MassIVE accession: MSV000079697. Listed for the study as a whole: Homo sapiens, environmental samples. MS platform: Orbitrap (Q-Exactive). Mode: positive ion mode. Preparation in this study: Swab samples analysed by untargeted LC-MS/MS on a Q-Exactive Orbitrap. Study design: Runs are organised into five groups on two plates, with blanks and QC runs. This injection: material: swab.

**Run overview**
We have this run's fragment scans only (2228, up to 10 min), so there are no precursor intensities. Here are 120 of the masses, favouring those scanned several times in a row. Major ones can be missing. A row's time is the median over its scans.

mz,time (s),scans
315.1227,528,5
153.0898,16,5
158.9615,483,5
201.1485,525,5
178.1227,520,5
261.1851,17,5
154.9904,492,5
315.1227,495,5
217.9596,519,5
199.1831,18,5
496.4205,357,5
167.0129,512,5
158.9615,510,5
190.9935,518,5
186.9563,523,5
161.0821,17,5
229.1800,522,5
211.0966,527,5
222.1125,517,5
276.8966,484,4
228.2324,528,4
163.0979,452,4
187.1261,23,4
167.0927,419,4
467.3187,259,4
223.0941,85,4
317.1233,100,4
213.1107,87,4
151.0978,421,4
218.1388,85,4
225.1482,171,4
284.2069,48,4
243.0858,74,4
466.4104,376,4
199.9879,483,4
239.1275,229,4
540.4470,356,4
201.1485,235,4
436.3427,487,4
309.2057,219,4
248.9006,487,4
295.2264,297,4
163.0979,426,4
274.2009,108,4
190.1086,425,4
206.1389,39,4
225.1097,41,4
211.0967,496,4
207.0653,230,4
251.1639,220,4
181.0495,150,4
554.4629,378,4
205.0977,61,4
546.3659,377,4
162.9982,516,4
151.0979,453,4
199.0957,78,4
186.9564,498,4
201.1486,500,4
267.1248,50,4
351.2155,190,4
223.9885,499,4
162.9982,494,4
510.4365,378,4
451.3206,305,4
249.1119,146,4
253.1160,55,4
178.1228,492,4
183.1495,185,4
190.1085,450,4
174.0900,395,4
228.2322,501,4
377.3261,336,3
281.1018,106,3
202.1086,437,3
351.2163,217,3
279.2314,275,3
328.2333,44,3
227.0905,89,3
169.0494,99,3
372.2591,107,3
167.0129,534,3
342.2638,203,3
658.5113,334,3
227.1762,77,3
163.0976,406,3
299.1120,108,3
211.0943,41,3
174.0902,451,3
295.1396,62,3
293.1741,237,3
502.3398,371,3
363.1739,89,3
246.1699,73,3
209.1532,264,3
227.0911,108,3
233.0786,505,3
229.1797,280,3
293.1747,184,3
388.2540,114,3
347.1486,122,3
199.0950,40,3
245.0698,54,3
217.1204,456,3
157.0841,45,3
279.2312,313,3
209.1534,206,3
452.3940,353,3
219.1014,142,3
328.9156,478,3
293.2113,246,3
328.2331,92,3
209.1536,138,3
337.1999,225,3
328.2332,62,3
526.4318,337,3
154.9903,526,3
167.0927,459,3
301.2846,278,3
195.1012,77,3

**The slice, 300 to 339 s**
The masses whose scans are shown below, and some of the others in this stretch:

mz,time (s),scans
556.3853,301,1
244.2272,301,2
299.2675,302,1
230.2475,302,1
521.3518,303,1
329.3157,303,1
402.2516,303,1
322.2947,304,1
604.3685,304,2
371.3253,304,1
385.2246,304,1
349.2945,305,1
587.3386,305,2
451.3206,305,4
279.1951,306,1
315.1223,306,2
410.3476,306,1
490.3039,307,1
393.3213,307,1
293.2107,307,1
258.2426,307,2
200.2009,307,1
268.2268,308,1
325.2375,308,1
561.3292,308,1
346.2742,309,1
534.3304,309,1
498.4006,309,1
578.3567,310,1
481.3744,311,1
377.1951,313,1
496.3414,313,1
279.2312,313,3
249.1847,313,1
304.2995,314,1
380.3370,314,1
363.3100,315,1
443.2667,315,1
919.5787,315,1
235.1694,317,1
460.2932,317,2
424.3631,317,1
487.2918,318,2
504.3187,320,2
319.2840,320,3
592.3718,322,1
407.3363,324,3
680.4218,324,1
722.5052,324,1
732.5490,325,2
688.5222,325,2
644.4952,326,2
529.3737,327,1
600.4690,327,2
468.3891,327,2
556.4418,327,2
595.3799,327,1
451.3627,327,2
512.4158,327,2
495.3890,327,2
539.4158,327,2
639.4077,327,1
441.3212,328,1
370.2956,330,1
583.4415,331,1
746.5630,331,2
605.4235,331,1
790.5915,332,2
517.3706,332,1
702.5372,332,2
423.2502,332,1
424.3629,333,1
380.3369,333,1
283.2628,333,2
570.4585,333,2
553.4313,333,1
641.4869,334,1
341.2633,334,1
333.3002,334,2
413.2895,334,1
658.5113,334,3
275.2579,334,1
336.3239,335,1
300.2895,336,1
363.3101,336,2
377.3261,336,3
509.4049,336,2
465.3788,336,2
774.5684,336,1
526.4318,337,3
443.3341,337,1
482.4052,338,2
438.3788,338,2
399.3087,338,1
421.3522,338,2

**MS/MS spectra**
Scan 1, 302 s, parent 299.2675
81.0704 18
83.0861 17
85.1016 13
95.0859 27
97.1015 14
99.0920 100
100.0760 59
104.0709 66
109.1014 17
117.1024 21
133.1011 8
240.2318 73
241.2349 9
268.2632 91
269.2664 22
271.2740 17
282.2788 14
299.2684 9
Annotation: Best ion formula, uncertain: C17H35N2O2+. This scan alone may not settle the call.
Fragment ions: 81.0704 C6H9+; 83.0861 C6H11+; 85.1016 C6H13+; 95.0859 C7H11+; 97.1015 C7H13+; 99.0920 C5H11N2+; 100.0760 C5H10NO+; 104.0709 C4H10NO2+; 109.1014 C8H13+; 117.1024 C5H13N2O+; 133.1011 C10H13+; 240.2318 C15H30NO+ (C2H5NO lost); 271.2740 C16H35N2O+ (CO lost); 299.2684 precursor

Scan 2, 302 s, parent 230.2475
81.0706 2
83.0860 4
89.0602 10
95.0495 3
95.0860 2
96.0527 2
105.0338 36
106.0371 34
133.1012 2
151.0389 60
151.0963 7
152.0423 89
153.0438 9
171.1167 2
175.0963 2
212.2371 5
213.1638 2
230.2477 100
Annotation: Best ion formula, uncertain: C14H32NO+. This scan alone may not settle the call.

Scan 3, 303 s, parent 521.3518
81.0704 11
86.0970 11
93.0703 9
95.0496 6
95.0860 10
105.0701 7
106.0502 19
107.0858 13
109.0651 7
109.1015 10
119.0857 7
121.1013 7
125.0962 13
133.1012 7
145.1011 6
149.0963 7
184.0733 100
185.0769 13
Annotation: Fragments with one fitting formula: 149.0963 C10H13O+, 145.1011 C11H13+, 133.1012 C10H13+, 125.0962 C8H13O+, 121.1013 C9H13+, 119.0857 C9H11+, 109.1015 C8H13+, 109.0651 C7H9O+, 107.0858 C8H11+, 106.0502 C3H8NO3+, 105.0701 C8H9+, 95.0860 C7H11+, 95.0496 C6H7O+, 93.0703 C7H9+, 86.0970 C5H12N+, 81.0704 C6H9+. No formula scored well. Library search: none.

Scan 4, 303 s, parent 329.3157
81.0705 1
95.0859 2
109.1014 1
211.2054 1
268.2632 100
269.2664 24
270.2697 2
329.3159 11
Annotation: [M+H]+ of C19H40N2O2; probably N,N-dimethyl-3-(tetradecanoylamino)propan-1-amine oxide, CCCCCCCCCCCCCC(=O)NCCC[N+](C)(C)[O-] or a near isomer. Likely class: Fatty Acyls.
Fragment ions: 268.2632 C17H34NO+ (C2H7NO lost); 329.3159 precursor

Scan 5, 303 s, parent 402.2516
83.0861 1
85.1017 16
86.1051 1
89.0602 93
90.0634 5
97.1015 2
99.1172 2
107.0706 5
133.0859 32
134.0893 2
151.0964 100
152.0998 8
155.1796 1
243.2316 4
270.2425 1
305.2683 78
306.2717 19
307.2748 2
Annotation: C17H40NO7S+; most likely C17H36O7S as [M+NH4]+. No structure assigned.
Fragment ions: 85.1017 C6H13+; 89.0602 C4H9O2+; 107.0706 C4H11O3+; 133.0859 C6H13O3+; 151.0964 C6H15O4+; 305.2683 C17H37O4+ (H3NO3S lost)
Possible structures for C17H36O7S [M+NH4]+ (probability): 2-[2-(2-undecoxyethoxy)ethoxy]ethyl hydrogen sulfate, CCCCCCCCCCCOCCOCCOCCOS(=O)(=O)O, p=0.38; something else, p=0.62

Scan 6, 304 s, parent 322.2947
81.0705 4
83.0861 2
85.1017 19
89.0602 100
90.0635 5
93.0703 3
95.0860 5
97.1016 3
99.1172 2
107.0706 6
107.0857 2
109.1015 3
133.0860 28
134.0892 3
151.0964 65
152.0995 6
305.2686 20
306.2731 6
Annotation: Tentatively 2-[2-(2-undecoxyethoxy)ethoxy]ethanol, CCCCCCCCCCCOCCOCCOCCO or a related isomer (C17H36O4, [M+NH4]+). Likely class: Organooxygen compounds.
Fragment ions: 81.0705 C6H9+; 85.1017 C6H13+; 95.0860 C7H11+; 107.0706 C4H11O3+; 151.0964 C6H15O4+; 305.2686 C17H37O4+ (NH3 lost)

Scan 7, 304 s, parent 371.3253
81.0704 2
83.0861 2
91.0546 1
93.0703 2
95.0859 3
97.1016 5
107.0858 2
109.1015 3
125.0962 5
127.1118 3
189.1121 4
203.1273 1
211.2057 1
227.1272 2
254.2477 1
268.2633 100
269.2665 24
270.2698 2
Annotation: Best ion formula, uncertain: C21H43N2O3+. This scan alone may not settle the call.
Fragment ions: 97.1016 C7H13+; 125.0962 C8H13O+; 268.2633 C17H34NO+

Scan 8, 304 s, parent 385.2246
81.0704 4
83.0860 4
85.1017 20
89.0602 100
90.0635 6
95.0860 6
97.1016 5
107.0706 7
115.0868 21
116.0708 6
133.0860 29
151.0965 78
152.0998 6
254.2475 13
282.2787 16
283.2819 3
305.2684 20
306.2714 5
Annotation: Comes out with scan 5, and together they fit one molecule, C17H36O7S, as [M+NH4]+ there and [M+H]+ here. So this ion is probably C17H37O7S+.
Fragment ions: 81.0704 C6H9+; 85.1017 C6H13+; 89.0602 C4H9O2+; 95.0860 C7H11+; 97.1016 C7H13+; 107.0706 C4H11O3+; 133.0860 C6H13O3+; 151.0965 C6H15O4+; 305.2684 C17H37O4+ (SO3 lost)

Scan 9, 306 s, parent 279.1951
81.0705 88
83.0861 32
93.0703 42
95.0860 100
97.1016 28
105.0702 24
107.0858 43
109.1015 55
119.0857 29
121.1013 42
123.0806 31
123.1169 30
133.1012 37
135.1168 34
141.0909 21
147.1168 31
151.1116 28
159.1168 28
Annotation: Ion formula C17H27O3+; adduct and structure open.
Fragment ions: 81.0705 C6H9+; 83.0861 C6H11+; 93.0703 C7H9+; 95.0860 C7H11+; 97.1016 C7H13+; 105.0702 C8H9+; 107.0858 C8H11+; 109.1015 C8H13+; 119.0857 C9H11+; 121.1013 C9H13+; 123.1169 C9H15+; 133.1012 C10H13+; 135.1168 C10H15+; 141.0909 C8H13O2+; 147.1168 C11H15+; 151.1116 C10H15O+; 159.1168 C12H15+

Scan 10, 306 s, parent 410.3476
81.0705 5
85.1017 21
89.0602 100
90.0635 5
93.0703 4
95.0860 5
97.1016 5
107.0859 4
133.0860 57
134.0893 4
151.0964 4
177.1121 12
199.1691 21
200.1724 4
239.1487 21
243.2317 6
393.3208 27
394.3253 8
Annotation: Tentatively 2-[2-[2-[2-(2-undecoxyethoxy)ethoxy]ethoxy]ethoxy]ethanol, CCCCCCCCCCCOCCOCCOCCOCCOCCO or a related isomer (C21H44O6, [M+NH4]+). Likely class: Organooxygen compounds.
Fragment ions: 81.0705 C6H9+; 85.1017 C6H13+; 95.0860 C7H11+; 97.1016 C7H13+; 151.0964 C6H15O4+; 199.1691 C12H23O2+; 239.1487 C10H23O6+; 393.3208 C21H45O6+ (NH3 lost)
Possible structures for C21H44O6 [M+NH4]+ (probability): 2-[2-[2-[2-(2-undecoxyethoxy)ethoxy]ethoxy]ethoxy]ethanol, CCCCCCCCCCCOCCOCCOCCOCCOCCO, p=0.41; something else, p=0.59

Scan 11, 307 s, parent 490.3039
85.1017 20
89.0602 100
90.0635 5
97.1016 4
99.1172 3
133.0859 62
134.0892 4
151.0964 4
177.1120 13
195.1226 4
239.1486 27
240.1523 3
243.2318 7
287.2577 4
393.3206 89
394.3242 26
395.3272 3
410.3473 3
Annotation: C21H48NO9S+; most likely C21H44O9S as [M+NH4]+. No structure assigned. Likely class: Organic sulfuric acids and derivatives.
Fragment ions: 85.1017 C6H13+; 89.0602 C4H9O2+; 97.1016 C7H13+; 133.0859 C6H13O3+; 151.0964 C6H15O4+; 177.1120 C8H17O4+; 239.1486 C10H23O6+; 243.2318 C15H31O2+; 393.3206 C21H45O6+ (H3NO3S lost)
Possible structures for C21H44O9S [M+NH4]+ (probability): CCCCCCCCCCCOCCOCCOCCOCCOCCOS(=O)(=O)O (in silico), p=0.19; something else, p=0.81

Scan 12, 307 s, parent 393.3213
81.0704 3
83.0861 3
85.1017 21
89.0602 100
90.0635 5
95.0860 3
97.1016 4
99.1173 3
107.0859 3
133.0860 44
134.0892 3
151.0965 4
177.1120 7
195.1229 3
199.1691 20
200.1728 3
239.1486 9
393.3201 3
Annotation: Elutes with scan 10, and the two masses fit one molecule, C21H44O6, as [M+NH4]+ there and [M+H]+ here. That would make the ion C21H45O6+.
Fragment ions: 85.1017 C6H13+; 97.1016 C7H13+; 199.1691 C12H23O2+; 239.1486 C10H23O6+; 393.3201 precursor
Possible structures for C21H44O6 [M+H]+ (probability): 2-[2-[2-[2-(2-undecoxyethoxy)ethoxy]ethoxy]ethoxy]ethanol, CCCCCCCCCCCOCCOCCOCCOCCOCCO, p=0.51; CCCCCCCCC(C)COCCOCCOCCOCCOCCO, p=0.04; CCCCCCCC(C)CCOCCOCCOCCOCCOCCO, p=0.03; CCCCCCC(C)CCCOCCOCCOCCOCCOCCO, p=0.03; something else, p=0.39

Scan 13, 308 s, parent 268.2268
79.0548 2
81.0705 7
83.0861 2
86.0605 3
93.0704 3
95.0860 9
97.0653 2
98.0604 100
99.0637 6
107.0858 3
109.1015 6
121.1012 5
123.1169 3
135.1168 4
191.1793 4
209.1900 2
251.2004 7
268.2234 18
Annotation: Ion formula C16H30NO2+; adduct and structure open.
Fragment ions: 81.0705 C6H9+; 95.0860 C7H11+; 98.0604 C5H8NO+; 109.1015 C8H13+; 121.1012 C9H13+; 251.2004 C16H27O2+ (NH3 lost)

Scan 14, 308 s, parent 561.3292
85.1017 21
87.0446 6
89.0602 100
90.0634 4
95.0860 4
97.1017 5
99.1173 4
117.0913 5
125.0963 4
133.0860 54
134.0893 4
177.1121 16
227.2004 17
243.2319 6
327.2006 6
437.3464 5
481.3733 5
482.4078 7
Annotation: Ion formula C25H53O11S+; adduct and structure open. Another ion of the same compound would help confirm this.
Fragment ions: 85.1017 C6H13+; 87.0446 C4H7O2+; 89.0602 C4H9O2+; 95.0860 C7H11+; 97.1017 C7H13+; 117.0913 C6H13O2+; 125.0963 C8H13O+; 133.0860 C6H13O3+; 177.1121 C8H17O4+; 227.2004 C14H27O2+; 243.2319 C15H31O2+; 327.2006 C14H31O8+; 437.3464 C23H49O7+; 481.3733 C25H53O8+ (SO3 lost)

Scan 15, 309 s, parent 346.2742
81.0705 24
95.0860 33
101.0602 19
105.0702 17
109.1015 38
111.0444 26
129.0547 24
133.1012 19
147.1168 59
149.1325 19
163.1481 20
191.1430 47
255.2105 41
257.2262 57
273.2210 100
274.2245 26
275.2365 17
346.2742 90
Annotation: C22H36NO2+; most likely C22H35NO2 as [M+H]+. No structure assigned.
Fragment ions: 81.0705 C6H9+; 95.0860 C7H11+; 101.0602 C5H9O2+; 105.0702 C8H9+; 109.1015 C8H13+; 111.0444 C6H7O2+; 133.1012 C10H13+; 147.1168 C11H15+; 149.1325 C11H17+; 163.1481 C12H19+; 191.1430 C13H19O+; 255.2105 C19H27+ (C3H9NO2 lost); 257.2262 C19H29+ (C3H7NO2 lost); 273.2210 C19H29O+ (C3H7NO lost); 275.2365 C19H31O+ (C3H5NO lost); 346.2742 precursor
Possible structures for C22H35NO2 [M+H]+ (probability): CCNC(=O)C1(C)CCCC2(C)C3CCC4(C)CC3(CCC12)CC4=O (in silico), p=0.05; C=C1CC23CCC4C(C)(C(=O)NCC)CCCC4(C)C2CCC1(O)C3 (in silico), p=0.03; CN(C)C(=O)C1(C)CCCC2(C)C3CCC4(C)CC3(CCC12)CC4=O (in silico), p=0.03; something else, p=0.89

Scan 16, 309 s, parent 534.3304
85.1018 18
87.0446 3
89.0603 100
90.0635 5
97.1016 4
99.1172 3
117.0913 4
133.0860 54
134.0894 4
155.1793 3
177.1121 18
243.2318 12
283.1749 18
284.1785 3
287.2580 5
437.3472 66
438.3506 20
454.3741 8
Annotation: C23H52NO10S+; most likely C23H48O10S as [M+NH4]+. No structure assigned. Likely class: Organic sulfuric acids and derivatives.
Fragment ions: 85.1018 C6H13+; 89.0603 C4H9O2+; 117.0913 C6H13O2+; 133.0860 C6H13O3+; 177.1121 C8H17O4+; 243.2318 C15H31O2+; 283.1749 C12H27O7+; 287.2580 C17H35O3+; 437.3472 C23H49O7+ (H3NO3S lost)
Possible structures for C23H48O10S [M+NH4]+ (probability): CCCCCCCCCCCOCCOCCOCCOCCOCCOCCOS(=O)(=O)O (in silico), p=0.19; something else, p=0.81

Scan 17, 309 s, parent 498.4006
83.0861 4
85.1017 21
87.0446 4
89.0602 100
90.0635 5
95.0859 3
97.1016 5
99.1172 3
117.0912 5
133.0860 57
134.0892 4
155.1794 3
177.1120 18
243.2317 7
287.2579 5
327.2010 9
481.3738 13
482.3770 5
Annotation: Tentatively CCCCCCCCCCCOCCOCCOCCOCCOCCOCCOCCO or a related isomer (C25H52O8, [M+NH4]+). Likely class: Organooxygen compounds.
Fragment ions: 85.1017 C6H13+; 87.0446 C4H7O2+; 89.0602 C4H9O2+; 97.1016 C7H13+; 117.0912 C6H13O2+; 133.0860 C6H13O3+; 177.1120 C8H17O4+; 243.2317 C15H31O2+; 327.2010 C14H31O8+; 481.3738 C25H53O8+ (NH3 lost)

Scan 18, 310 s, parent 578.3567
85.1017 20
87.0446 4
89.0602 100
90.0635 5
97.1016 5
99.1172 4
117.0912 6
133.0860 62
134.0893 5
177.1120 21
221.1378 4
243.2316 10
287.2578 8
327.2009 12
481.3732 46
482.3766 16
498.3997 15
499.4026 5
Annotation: Tentatively CCCCCCCCCCCOCCOCCOCCOCCOCCOCCOCCOS(=O)(=O)O or a related isomer (C25H52O11S, [M+NH4]+). Likely class: Organic sulfuric acids and derivatives.
Fragment ions: 85.1017 C6H13+; 89.0602 C4H9O2+; 97.1016 C7H13+; 117.0912 C6H13O2+; 133.0860 C6H13O3+; 177.1120 C8H17O4+; 243.2316 C15H31O2+; 287.2578 C17H35O3+; 327.2009 C14H31O8+; 481.3732 C25H53O8+ (H3NO3S lost)

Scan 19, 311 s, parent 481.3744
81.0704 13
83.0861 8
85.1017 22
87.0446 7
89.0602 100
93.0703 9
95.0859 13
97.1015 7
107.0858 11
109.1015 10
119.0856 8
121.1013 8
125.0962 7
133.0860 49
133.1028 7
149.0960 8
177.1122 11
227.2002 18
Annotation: Appears at about the same time as scan 17, and the two masses fit one molecule, C25H52O8, as [M+NH4]+ there and [M+H]+ here. The ion is then C25H53O8+.
Fragment ions: 81.0704 C6H9+; 83.0861 C6H11+; 85.1017 C6H13+; 87.0446 C4H7O2+; 89.0602 C4H9O2+; 93.0703 C7H9+; 95.0859 C7H11+; 97.1015 C7H13+; 107.0858 C8H11+; 109.1015 C8H13+; 119.0856 C9H11+; 121.1013 C9H13+; 125.0962 C8H13O+; 133.0860 C6H13O3+; 149.0960 C10H13O+; 177.1122 C8H17O4+; 227.2002 C14H27O2+

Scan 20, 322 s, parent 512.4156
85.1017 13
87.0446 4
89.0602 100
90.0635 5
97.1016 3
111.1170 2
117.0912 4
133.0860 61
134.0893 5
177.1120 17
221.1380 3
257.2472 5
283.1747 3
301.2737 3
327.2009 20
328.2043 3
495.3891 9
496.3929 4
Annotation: [M+NH4]+ of C26H54O8; probably Dodecylheptaglycol, CCCCCCCCCCCCOCCOCCOCCOCCOCCOCCOCCO or a near isomer. Likely class: Organooxygen compounds.
Fragment ions: 85.1017 C6H13+; 89.0602 C4H9O2+; 133.0860 C6H13O3+; 177.1120 C8H17O4+; 257.2472 C16H33O2+; 327.2009 C14H31O8+; 495.3891 C26H55O8+ (NH3 lost)

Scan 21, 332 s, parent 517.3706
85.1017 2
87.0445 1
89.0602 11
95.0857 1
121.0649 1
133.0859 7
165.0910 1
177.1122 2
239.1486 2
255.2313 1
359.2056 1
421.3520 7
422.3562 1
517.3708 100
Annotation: Appears at about the same time as scan 20, and the two masses fit one molecule, C26H54O8, as [M+NH4]+ there and [M+Na]+ here. The ion is then C26H54NaO8+.
Fragment ions: 85.1017 C6H13+; 87.0445 C4H7O2+; 89.0602 C4H9O2+; 95.0857 C7H11+; 121.0649 C8H9O+; 133.0859 C6H13O3+; 165.0910 C10H13O2+; 177.1122 C8H17O4+; 239.1486 C10H23O6+; 255.2313 C16H31O2+; 359.2056 C16H32NaO7+; 421.3520 C23H49O6+ (C3H5NaO2 lost); 517.3708 precursor

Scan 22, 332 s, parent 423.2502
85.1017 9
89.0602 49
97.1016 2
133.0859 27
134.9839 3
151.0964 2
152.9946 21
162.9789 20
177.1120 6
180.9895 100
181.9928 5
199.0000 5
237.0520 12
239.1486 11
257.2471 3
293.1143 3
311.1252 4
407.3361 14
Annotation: [M+H]+ of C20H39O7P; best candidate, uncertain: dibutyl 2-dibutoxyphosphorylbutanedioate, CCCCOC(=O)CC(C(=O)OCCCC)P(=O)(OCCCC)OCCCC.
Fragment ions: 85.1017 C6H13+; 89.0602 C4H9O2+; 133.0859 C6H13O3+; 152.9946 C3H6O5P+; 162.9789 C4H4O5P+; 177.1120 C8H17O4+; 180.9895 C4H6O6P+; 199.0000 C4H8O7P+; 237.0520 C8H14O6P+
Possible structures for C20H39O7P [M+H]+ (probability): dibutyl 2-dibutoxyphosphorylbutanedioate, CCCCOC(=O)CC(C(=O)OCCCC)P(=O)(OCCCC)OCCCC, p=0.54; something else, p=0.46

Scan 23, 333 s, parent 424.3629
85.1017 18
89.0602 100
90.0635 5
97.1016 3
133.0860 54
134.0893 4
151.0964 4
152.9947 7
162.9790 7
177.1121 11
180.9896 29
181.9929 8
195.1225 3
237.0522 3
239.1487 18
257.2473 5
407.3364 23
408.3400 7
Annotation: Tentatively Laureth-5, CCCCCCCCCCCCOCCOCCOCCOCCOCCO or a related isomer (C22H46O6, [M+NH4]+). Likely class: Organooxygen compounds.
Fragment ions: 85.1017 C6H13+; 151.0964 C6H15O4+; 239.1487 C10H23O6+; 407.3364 C22H47O6+ (NH3 lost)

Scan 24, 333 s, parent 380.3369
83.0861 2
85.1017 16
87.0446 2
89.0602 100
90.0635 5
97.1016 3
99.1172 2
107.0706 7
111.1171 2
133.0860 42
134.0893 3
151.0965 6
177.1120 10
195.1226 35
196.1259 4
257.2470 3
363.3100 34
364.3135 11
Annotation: [M+NH4]+ of C20H42O5; probably 3,6,9,12-Tetraoxatetracosan-1-ol, CCCCCCCCCCCCOCCOCCOCCOCCO or a near isomer. Likely class: Organooxygen compounds.
Fragment ions: 85.1017 C6H13+; 107.0706 C4H11O3+; 151.0965 C6H15O4+; 195.1226 C8H19O5+; 363.3100 C20H43O5+ (NH3 lost)

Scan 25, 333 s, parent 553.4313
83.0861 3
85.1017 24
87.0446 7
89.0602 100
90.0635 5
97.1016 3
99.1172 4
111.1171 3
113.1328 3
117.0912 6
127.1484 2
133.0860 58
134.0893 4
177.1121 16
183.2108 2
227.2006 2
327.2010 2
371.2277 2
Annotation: Best ion formula, uncertain: C29H61O9+. Likely class: Organooxygen compounds.
Fragment ions: 85.1017 C6H13+; 87.0446 C4H7O2+; 89.0602 C4H9O2+; 117.0912 C6H13O2+; 133.0860 C6H13O3+; 177.1121 C8H17O4+

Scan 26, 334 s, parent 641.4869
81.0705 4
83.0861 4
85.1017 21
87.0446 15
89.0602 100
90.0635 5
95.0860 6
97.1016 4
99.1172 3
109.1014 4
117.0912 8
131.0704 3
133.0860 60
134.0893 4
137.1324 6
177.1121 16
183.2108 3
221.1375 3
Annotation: Best ion formula, uncertain: C33H69O11+. Likely class: Organooxygen compounds. This scan alone may not settle the call.
Fragment ions: 85.1017 C6H13+; 87.0446 C4H7O2+; 89.0602 C4H9O2+; 95.0860 C7H11+; 97.1016 C7H13+; 109.1014 C8H13+; 117.0912 C6H13O2+; 133.0860 C6H13O3+; 137.1324 C10H17+; 177.1121 C8H17O4+

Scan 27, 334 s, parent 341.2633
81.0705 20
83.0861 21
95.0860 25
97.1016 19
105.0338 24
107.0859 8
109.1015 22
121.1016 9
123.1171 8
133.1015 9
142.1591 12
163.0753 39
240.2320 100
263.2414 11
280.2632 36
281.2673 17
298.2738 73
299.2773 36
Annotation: Fragments with one fitting formula: 142.1591 C9H20N+, 133.1015 C10H13+, 123.1171 C9H15+, 121.1016 C9H13+, 109.1015 C8H13+, 107.0859 C8H11+, 97.1016 C7H13+, 95.0860 C7H11+, 83.0861 C6H11+, 81.0705 C6H9+. No formula scored well. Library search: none.

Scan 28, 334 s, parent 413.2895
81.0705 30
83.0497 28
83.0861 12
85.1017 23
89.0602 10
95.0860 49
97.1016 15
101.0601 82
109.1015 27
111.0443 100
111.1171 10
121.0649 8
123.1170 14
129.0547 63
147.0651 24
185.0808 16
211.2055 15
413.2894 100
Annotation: Best ion formula, uncertain: C23H41O6+.
Fragment ions: 81.0705 C6H9+; 83.0497 C5H7O+; 83.0861 C6H11+; 85.1017 C6H13+; 95.0860 C7H11+; 97.1016 C7H13+; 101.0601 C5H9O2+; 109.1015 C8H13+; 111.0443 C6H7O2+; 111.1171 C8H15+; 121.0649 C8H9O+; 123.1170 C9H15+; 129.0547 C6H9O3+; 147.0651 C6H11O4+; 185.0808 C9H13O4+; 211.2055 C14H27O+; 413.2894 precursor

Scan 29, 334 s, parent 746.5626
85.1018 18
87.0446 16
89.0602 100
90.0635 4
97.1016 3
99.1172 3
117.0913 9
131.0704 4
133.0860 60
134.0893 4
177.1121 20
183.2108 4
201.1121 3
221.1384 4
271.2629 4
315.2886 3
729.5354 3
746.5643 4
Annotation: Tentatively CCCCCCCCCCCCCOCCOCCOCCOCCOCCOCCOCCOCCOCCOCCOCCOCCO or a related isomer (C37H76O13, [M+NH4]+).
Fragment ions: 85.1018 C6H13+; 87.0446 C4H7O2+; 89.0602 C4H9O2+; 117.0913 C6H13O2+; 131.0704 C6H11O3+; 133.0860 C6H13O3+; 177.1121 C8H17O4+; 221.1384 C10H21O5+; 746.5643 precursor
Possible structures for C37H76O13 [M+NH4]+ (probability): CCCCCCCCCCCCCOCCOCCOCCOCCOCCOCCOCCOCCOCCOCCOCCOCCO, p=0.37; CC(C)CCCCCCCCCCOCCOCCOCCOCCOCCOCCOCCOCCOCCOCCOCCOCCO, p=0.04; something else, p=0.59

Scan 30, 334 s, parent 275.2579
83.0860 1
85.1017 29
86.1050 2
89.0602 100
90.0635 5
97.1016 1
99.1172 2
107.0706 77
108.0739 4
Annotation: [M+H]+ of C16H34O3; probably 2-(2-dodecoxyethoxy)ethanol, CCCCCCCCCCCCOCCOCCO or a near isomer. Likely class: Organooxygen compounds.
Fragment ions: 85.1017 C6H13+; 107.0706 C4H11O3+

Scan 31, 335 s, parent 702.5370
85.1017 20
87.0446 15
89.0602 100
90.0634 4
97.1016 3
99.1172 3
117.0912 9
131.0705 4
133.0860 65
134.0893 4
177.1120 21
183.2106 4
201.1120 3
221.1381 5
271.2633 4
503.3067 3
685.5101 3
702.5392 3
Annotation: C35H76NO12+; most likely C35H72O12 as [M+NH4]+. No structure assigned. Likely class: Organooxygen compounds.
Fragment ions: 85.1017 C6H13+; 87.0446 C4H7O2+; 89.0602 C4H9O2+; 117.0912 C6H13O2+; 131.0705 C6H11O3+; 133.0860 C6H13O3+; 177.1120 C8H17O4+; 183.2106 C13H27+; 221.1381 C10H21O5+; 702.5392 precursor
Possible structures for C35H72O12 [M+NH4]+ (probability): CCCCCCCCCCCCCOCCOCCOCCOCCOCCOCCOCCOCCOCCOCCOCCO, p=0.47; CC(C)CCCCCCCCCCOCCOCCOCCOCCOCCOCCOCCOCCOCCOCCOCCO, p=0.04; something else, p=0.49

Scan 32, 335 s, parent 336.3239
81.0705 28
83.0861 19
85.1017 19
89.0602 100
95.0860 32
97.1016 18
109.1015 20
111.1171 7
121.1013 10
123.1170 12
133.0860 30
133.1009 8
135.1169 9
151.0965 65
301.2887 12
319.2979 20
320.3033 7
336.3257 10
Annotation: Precursor loses NH3 to 319.2979. Fragments with one fitting formula: 135.1169 C10H15+, 133.1009 C10H13+, 133.0860 C6H13O3+, 123.1170 C9H15+, 121.1013 C9H13+, 111.1171 C8H15+, 109.1015 C8H13+, 97.1016 C7H13+, 95.0860 C7H11+, 89.0602 C4H9O2+, 85.1017 C6H13+, 83.0861 C6H11+, 81.0705 C6H9+. Commonly read as 133.0860 (polyethylene glycol unit), 89.0602 (polyethylene glycol unit), though other structures fit. No formula scored well. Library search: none.

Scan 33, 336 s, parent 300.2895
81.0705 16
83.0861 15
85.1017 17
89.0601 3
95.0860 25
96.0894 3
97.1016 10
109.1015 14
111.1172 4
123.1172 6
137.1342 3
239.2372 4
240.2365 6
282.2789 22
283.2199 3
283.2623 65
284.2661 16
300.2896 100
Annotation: [M+H]+ of C18H37NO2; probably Palmitoylethanolamide, CCCCCCCCCCCCCCCC(=O)NCCO or a near isomer. Likely class: Organonitrogen compounds.
Fragment ions: 81.0705 C6H9+; 83.0861 C6H11+; 85.1017 C6H13+; 95.0860 C7H11+; 97.1016 C7H13+; 109.1015 C8H13+; 111.1172 C8H15+; 123.1172 C9H15+; 239.2372 C16H31O+ (C2H7NO lost); 282.2789 C18H36NO+ (H2O lost); 283.2623 C18H35O2+ (NH3 lost); 300.2896 precursor

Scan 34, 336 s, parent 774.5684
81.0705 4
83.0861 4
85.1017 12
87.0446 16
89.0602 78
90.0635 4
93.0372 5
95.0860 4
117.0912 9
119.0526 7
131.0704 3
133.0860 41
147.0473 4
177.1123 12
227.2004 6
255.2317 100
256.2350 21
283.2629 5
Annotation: Best ion formula, uncertain: C39H81O14+. The selected precursor is its M+1 isotope peak.

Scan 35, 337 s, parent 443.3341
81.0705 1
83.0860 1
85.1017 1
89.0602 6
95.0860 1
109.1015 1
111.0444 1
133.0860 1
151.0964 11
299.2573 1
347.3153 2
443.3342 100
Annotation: C23H48NaO6+; most likely C23H48O6 as [M+Na]+. No structure assigned. Likely class: Organooxygen compounds. Another ion of the same compound would help confirm this.
Fragment ions: 81.0705 C6H9+; 83.0860 C6H11+; 85.1017 C6H13+; 95.0860 C7H11+; 109.1015 C8H13+; 111.0444 C6H7O2+; 151.0964 C6H15O4+; 299.2573 C18H35O3+; 347.3153 C20H43O4+ (C3H5NaO2 lost); 443.3342 precursor

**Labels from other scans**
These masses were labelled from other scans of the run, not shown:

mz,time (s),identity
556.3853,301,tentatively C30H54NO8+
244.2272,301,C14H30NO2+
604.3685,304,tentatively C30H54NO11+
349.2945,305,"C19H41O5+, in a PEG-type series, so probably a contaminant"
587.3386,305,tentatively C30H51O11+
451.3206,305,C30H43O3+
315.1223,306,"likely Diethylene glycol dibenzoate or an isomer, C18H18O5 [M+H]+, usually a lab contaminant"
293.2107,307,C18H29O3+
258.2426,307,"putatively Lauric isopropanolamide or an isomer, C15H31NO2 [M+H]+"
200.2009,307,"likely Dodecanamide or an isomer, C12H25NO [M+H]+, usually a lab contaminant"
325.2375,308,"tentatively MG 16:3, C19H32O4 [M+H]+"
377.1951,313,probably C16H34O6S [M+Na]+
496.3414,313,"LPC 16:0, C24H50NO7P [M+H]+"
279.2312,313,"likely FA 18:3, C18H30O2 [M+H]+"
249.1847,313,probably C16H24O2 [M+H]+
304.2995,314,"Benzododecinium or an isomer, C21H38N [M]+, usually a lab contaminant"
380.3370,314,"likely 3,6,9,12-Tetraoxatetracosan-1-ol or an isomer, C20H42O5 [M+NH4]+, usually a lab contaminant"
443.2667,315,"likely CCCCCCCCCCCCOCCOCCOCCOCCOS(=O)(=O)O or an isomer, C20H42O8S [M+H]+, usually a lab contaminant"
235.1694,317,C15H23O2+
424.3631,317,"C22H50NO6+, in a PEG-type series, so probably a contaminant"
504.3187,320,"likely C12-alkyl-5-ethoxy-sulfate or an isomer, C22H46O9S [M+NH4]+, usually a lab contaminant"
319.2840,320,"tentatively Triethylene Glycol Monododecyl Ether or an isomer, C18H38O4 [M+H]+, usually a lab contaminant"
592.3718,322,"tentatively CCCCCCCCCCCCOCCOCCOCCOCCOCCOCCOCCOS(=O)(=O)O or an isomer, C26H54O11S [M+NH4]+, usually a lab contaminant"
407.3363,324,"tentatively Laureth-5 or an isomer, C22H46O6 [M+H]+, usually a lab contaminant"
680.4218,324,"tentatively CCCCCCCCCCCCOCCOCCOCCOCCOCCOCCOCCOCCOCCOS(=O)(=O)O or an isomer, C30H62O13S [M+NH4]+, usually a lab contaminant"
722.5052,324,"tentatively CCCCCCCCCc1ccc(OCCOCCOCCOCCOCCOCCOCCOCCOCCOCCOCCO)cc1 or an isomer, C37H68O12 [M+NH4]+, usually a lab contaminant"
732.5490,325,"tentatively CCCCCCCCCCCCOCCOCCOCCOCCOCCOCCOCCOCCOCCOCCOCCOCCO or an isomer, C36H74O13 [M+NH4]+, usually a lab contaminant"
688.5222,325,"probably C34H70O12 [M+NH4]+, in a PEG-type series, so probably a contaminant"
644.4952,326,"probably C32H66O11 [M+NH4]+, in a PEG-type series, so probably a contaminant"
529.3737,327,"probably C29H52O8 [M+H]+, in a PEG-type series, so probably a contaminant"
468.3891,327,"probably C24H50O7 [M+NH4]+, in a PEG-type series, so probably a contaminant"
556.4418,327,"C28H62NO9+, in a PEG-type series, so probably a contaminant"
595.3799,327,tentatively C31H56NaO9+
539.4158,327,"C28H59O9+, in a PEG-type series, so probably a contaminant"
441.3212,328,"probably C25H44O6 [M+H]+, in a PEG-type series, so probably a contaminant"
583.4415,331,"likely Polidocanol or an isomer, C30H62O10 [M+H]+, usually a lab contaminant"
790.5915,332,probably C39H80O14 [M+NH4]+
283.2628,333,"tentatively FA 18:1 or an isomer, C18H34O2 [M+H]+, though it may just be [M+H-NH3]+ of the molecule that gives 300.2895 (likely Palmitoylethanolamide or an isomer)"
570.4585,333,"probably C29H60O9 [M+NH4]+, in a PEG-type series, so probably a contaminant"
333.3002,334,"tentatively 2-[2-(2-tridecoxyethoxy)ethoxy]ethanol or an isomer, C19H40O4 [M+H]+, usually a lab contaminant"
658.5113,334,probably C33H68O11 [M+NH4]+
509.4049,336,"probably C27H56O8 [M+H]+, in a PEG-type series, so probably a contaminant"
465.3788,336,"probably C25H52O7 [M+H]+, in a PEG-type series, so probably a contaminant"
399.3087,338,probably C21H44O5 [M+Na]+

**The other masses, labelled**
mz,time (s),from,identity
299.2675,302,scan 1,tentatively C17H35N2O2+
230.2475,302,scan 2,tentatively C14H32NO+
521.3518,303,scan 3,unknown
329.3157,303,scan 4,"likely N,N-dimethyl-3-(tetradecanoylamino)propan-1-amine oxide or an isomer, C19H40N2O2 [M+H]+, usually a lab contaminant"
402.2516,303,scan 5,"probably C17H36O7S [M+NH4]+, in a PEG-type series, so probably a contaminant"
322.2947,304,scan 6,"tentatively 2-[2-(2-undecoxyethoxy)ethoxy]ethanol or an isomer, C17H36O4 [M+NH4]+, usually a lab contaminant"
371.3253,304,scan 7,tentatively C21H43N2O3+
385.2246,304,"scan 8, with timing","probably [M+H]+ of the molecule that gives 402.2516 (C17H36O7S), in a PEG-type series, so probably a contaminant"
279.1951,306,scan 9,C17H27O3+
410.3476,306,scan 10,"tentatively 2-[2-[2-[2-(2-undecoxyethoxy)ethoxy]ethoxy]ethoxy]ethanol or an isomer, C21H44O6 [M+NH4]+, usually a lab contaminant"
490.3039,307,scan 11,"probably C21H44O9S [M+NH4]+, in a PEG-type series, so probably a contaminant"
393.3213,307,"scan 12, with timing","probably [M+H]+ of the molecule that gives 410.3476 (C21H44O6), usually a lab contaminant"
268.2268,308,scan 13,C16H30NO2+
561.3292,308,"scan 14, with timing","probably [M+H]+ of the molecule that gives 578.3567 (tentatively CCCCCCCCCCCOCCOCCOCCOCCOCCOCCOCCOS(=O)(=O)O or an isomer), usually a lab contaminant"
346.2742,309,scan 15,probably C22H35NO2 [M+H]+
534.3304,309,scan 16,"probably C23H48O10S [M+NH4]+, in a PEG-type series, so probably a contaminant"
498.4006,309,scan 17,"tentatively CCCCCCCCCCCOCCOCCOCCOCCOCCOCCOCCO or an isomer, C25H52O8 [M+NH4]+, usually a lab contaminant"
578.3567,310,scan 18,"tentatively CCCCCCCCCCCOCCOCCOCCOCCOCCOCCOCCOS(=O)(=O)O or an isomer, C25H52O11S [M+NH4]+, usually a lab contaminant"
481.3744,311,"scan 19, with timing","probably [M+H]+ of the molecule that gives 498.4006 (tentatively CCCCCCCCCCCOCCOCCOCCOCCOCCOCCOCCO or an isomer), usually a lab contaminant"
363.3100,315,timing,"probably [M+H]+ of the molecule that gives 380.3370 (likely 3,6,9,12-Tetraoxatetracosan-1-ol or an isomer), usually a lab contaminant"
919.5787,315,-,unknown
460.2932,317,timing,"probably [M+NH4]+ of the molecule that gives 443.2667 (likely CCCCCCCCCCCCOCCOCCOCCOCCOS(=O)(=O)O or an isomer), usually a lab contaminant"
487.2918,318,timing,"probably [M+H]+ of the molecule that gives 504.3187 (likely C12-alkyl-5-ethoxy-sulfate or an isomer), usually a lab contaminant"
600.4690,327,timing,"probably [M+NH4]+ of the molecule that gives 583.4415 (likely Polidocanol or an isomer), usually a lab contaminant"
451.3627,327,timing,"probably [M+H]+ of the molecule that gives 468.3891 (C24H50O7), in a PEG-type series, so probably a contaminant"
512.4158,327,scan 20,"likely Dodecylheptaglycol or an isomer, C26H54O8 [M+NH4]+, usually a lab contaminant"
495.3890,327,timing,"probably [M+H]+ of the molecule that gives 512.4158 (likely Dodecylheptaglycol or an isomer), usually a lab contaminant"
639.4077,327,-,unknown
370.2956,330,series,"probably a PEG-type polymer or detergent, one of a series 44.026 Da apart in neutral mass"
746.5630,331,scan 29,"tentatively CCCCCCCCCCCCCOCCOCCOCCOCCOCCOCCOCCOCCOCCOCCOCCOCCO or an isomer, C37H76O13 [M+NH4]+, usually a lab contaminant"
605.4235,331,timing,"probably [M+Na]+ of the molecule that gives 583.4415 (likely Polidocanol or an isomer), usually a lab contaminant"
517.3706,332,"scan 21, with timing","probably [M+Na]+ of the molecule that gives 512.4158 (likely Dodecylheptaglycol or an isomer), usually a lab contaminant"
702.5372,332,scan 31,probably C35H72O12 [M+NH4]+
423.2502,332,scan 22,"tentatively dibutyl 2-dibutoxyphosphorylbutanedioate, C20H39O7P [M+H]+, usually a lab contaminant"
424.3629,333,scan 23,"tentatively Laureth-5 or an isomer, C22H46O6 [M+NH4]+, usually a lab contaminant"
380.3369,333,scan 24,"likely 3,6,9,12-Tetraoxatetracosan-1-ol or an isomer, C20H42O5 [M+NH4]+, usually a lab contaminant"
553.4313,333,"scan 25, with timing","probably [M+H]+ of the molecule that gives 570.4585 (C29H60O9), in a PEG-type series, so probably a contaminant"
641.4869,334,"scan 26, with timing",probably [M+H]+ of the molecule that gives 658.5113 (C33H68O11)
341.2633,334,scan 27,unknown
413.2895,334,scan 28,tentatively C23H41O6+
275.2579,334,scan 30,"likely 2-(2-dodecoxyethoxy)ethanol or an isomer, C16H34O3 [M+H]+, usually a lab contaminant"
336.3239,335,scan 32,unknown
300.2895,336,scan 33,"likely Palmitoylethanolamide or an isomer, C18H37NO2 [M+H]+"
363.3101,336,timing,"probably [M+H]+ of the molecule that gives 380.3369 (likely 3,6,9,12-Tetraoxatetracosan-1-ol or an isomer), usually a lab contaminant"
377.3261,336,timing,probably [M+H]+ of the molecule that gives 399.3087 (C21H44O5)
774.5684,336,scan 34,perhaps an isotope peak of C39H81O14+
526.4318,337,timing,"probably [M+NH4]+ of the molecule that gives 509.4049 (C27H56O8), in a PEG-type series, so probably a contaminant"
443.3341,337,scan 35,probably C23H48O6 [M+Na]+
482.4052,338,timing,"probably [M+NH4]+ of the molecule that gives 465.3788 (C25H52O7), in a PEG-type series, so probably a contaminant"
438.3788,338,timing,probably [M+NH4]+ of the molecule that gives 443.3341 (C23H48O6)
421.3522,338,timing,probably [M+H]+ of the molecule that gives 443.3341 (C23H48O6)

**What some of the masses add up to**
- At 303 s, 2 masses probably come from one molecule, C17H36O7S, in a PEG-type series, so probably a contaminant: 402.2516 [M+NH4]+ and 385.2246 [M+H]+.
- At 306 s, 2 masses probably come from one molecule, tentatively 2-[2-[2-[2-(2-undecoxyethoxy)ethoxy]ethoxy]ethoxy]ethanol or an isomer (C21H44O6), usually a lab contaminant: 410.3476 [M+NH4]+ and 393.3213 [M+H]+.
- At 309 s, 2 masses probably come from one molecule, tentatively CCCCCCCCCCCOCCOCCOCCOCCOCCOCCOCCO or an isomer (C25H52O8), usually a lab contaminant: 498.4006 [M+NH4]+ and 481.3744 [M+H]+.
- At 310 s, 2 masses probably come from one molecule, tentatively CCCCCCCCCCCOCCOCCOCCOCCOCCOCCOCCOS(=O)(=O)O or an isomer (C25H52O11S), usually a lab contaminant: 578.3567 [M+NH4]+ and 561.3292 [M+H]+.
- At 314 s, 2 masses probably come from one molecule, likely 3,6,9,12-Tetraoxatetracosan-1-ol or an isomer (C20H42O5), usually a lab contaminant: 380.3370 [M+NH4]+ and 363.3100 [M+H]+.
- At 315 s, 2 masses probably come from one molecule, likely CCCCCCCCCCCCOCCOCCOCCOCCOS(=O)(=O)O or an isomer (C20H42O8S), usually a lab contaminant: 443.2667 [M+H]+ and 460.2932 [M+NH4]+.
- At 320 s, 2 masses probably come from one molecule, likely C12-alkyl-5-ethoxy-sulfate or an isomer (C22H46O9S), usually a lab contaminant: 504.3187 [M+NH4]+ and 487.2918 [M+H]+.
- At 327 s, 2 masses probably come from one molecule, C24H50O7, in a PEG-type series, so probably a contaminant: 468.3891 [M+NH4]+ and 451.3627 [M+H]+.
- At 327 s, 3 masses probably come from one molecule, likely Dodecylheptaglycol or an isomer (C26H54O8), usually a lab contaminant: 512.4158 [M+NH4]+, 495.3890 [M+H]+ and 517.3706 [M+Na]+.
- At 331 s, 3 masses probably come from one molecule, likely Polidocanol or an isomer (C30H62O10), usually a lab contaminant: 583.4415 [M+H]+, 605.4235 [M+Na]+ and 600.4690 [M+NH4]+.
- At 333 s, 2 masses probably come from one molecule, likely 3,6,9,12-Tetraoxatetracosan-1-ol or an isomer (C20H42O5), usually a lab contaminant: 380.3369 [M+NH4]+ and 363.3101 [M+H]+.
- At 333 s, 2 masses probably come from one molecule, C29H60O9, in a PEG-type series, so probably a contaminant: 570.4585 [M+NH4]+ and 553.4313 [M+H]+.
- At 334 s, 2 masses probably come from one molecule, C33H68O11: 658.5113 [M+NH4]+ and 641.4869 [M+H]+.
- At 336 s, 2 masses probably come from one molecule, C27H56O8, in a PEG-type series, so probably a contaminant: 509.4049 [M+H]+ and 526.4318 [M+NH4]+.
- At 336 s, 2 masses probably come from one molecule, C25H52O7, in a PEG-type series, so probably a contaminant: 465.3788 [M+H]+ and 482.4052 [M+NH4]+.
- At 337 s, 3 masses probably come from one molecule, C23H48O6: 443.3341 [M+Na]+, 421.3522 [M+H]+ and 438.3788 [M+NH4]+.
- At 338 s, 2 masses probably come from one molecule, C21H44O5: 399.3087 [M+Na]+ and 377.3261 [M+H]+.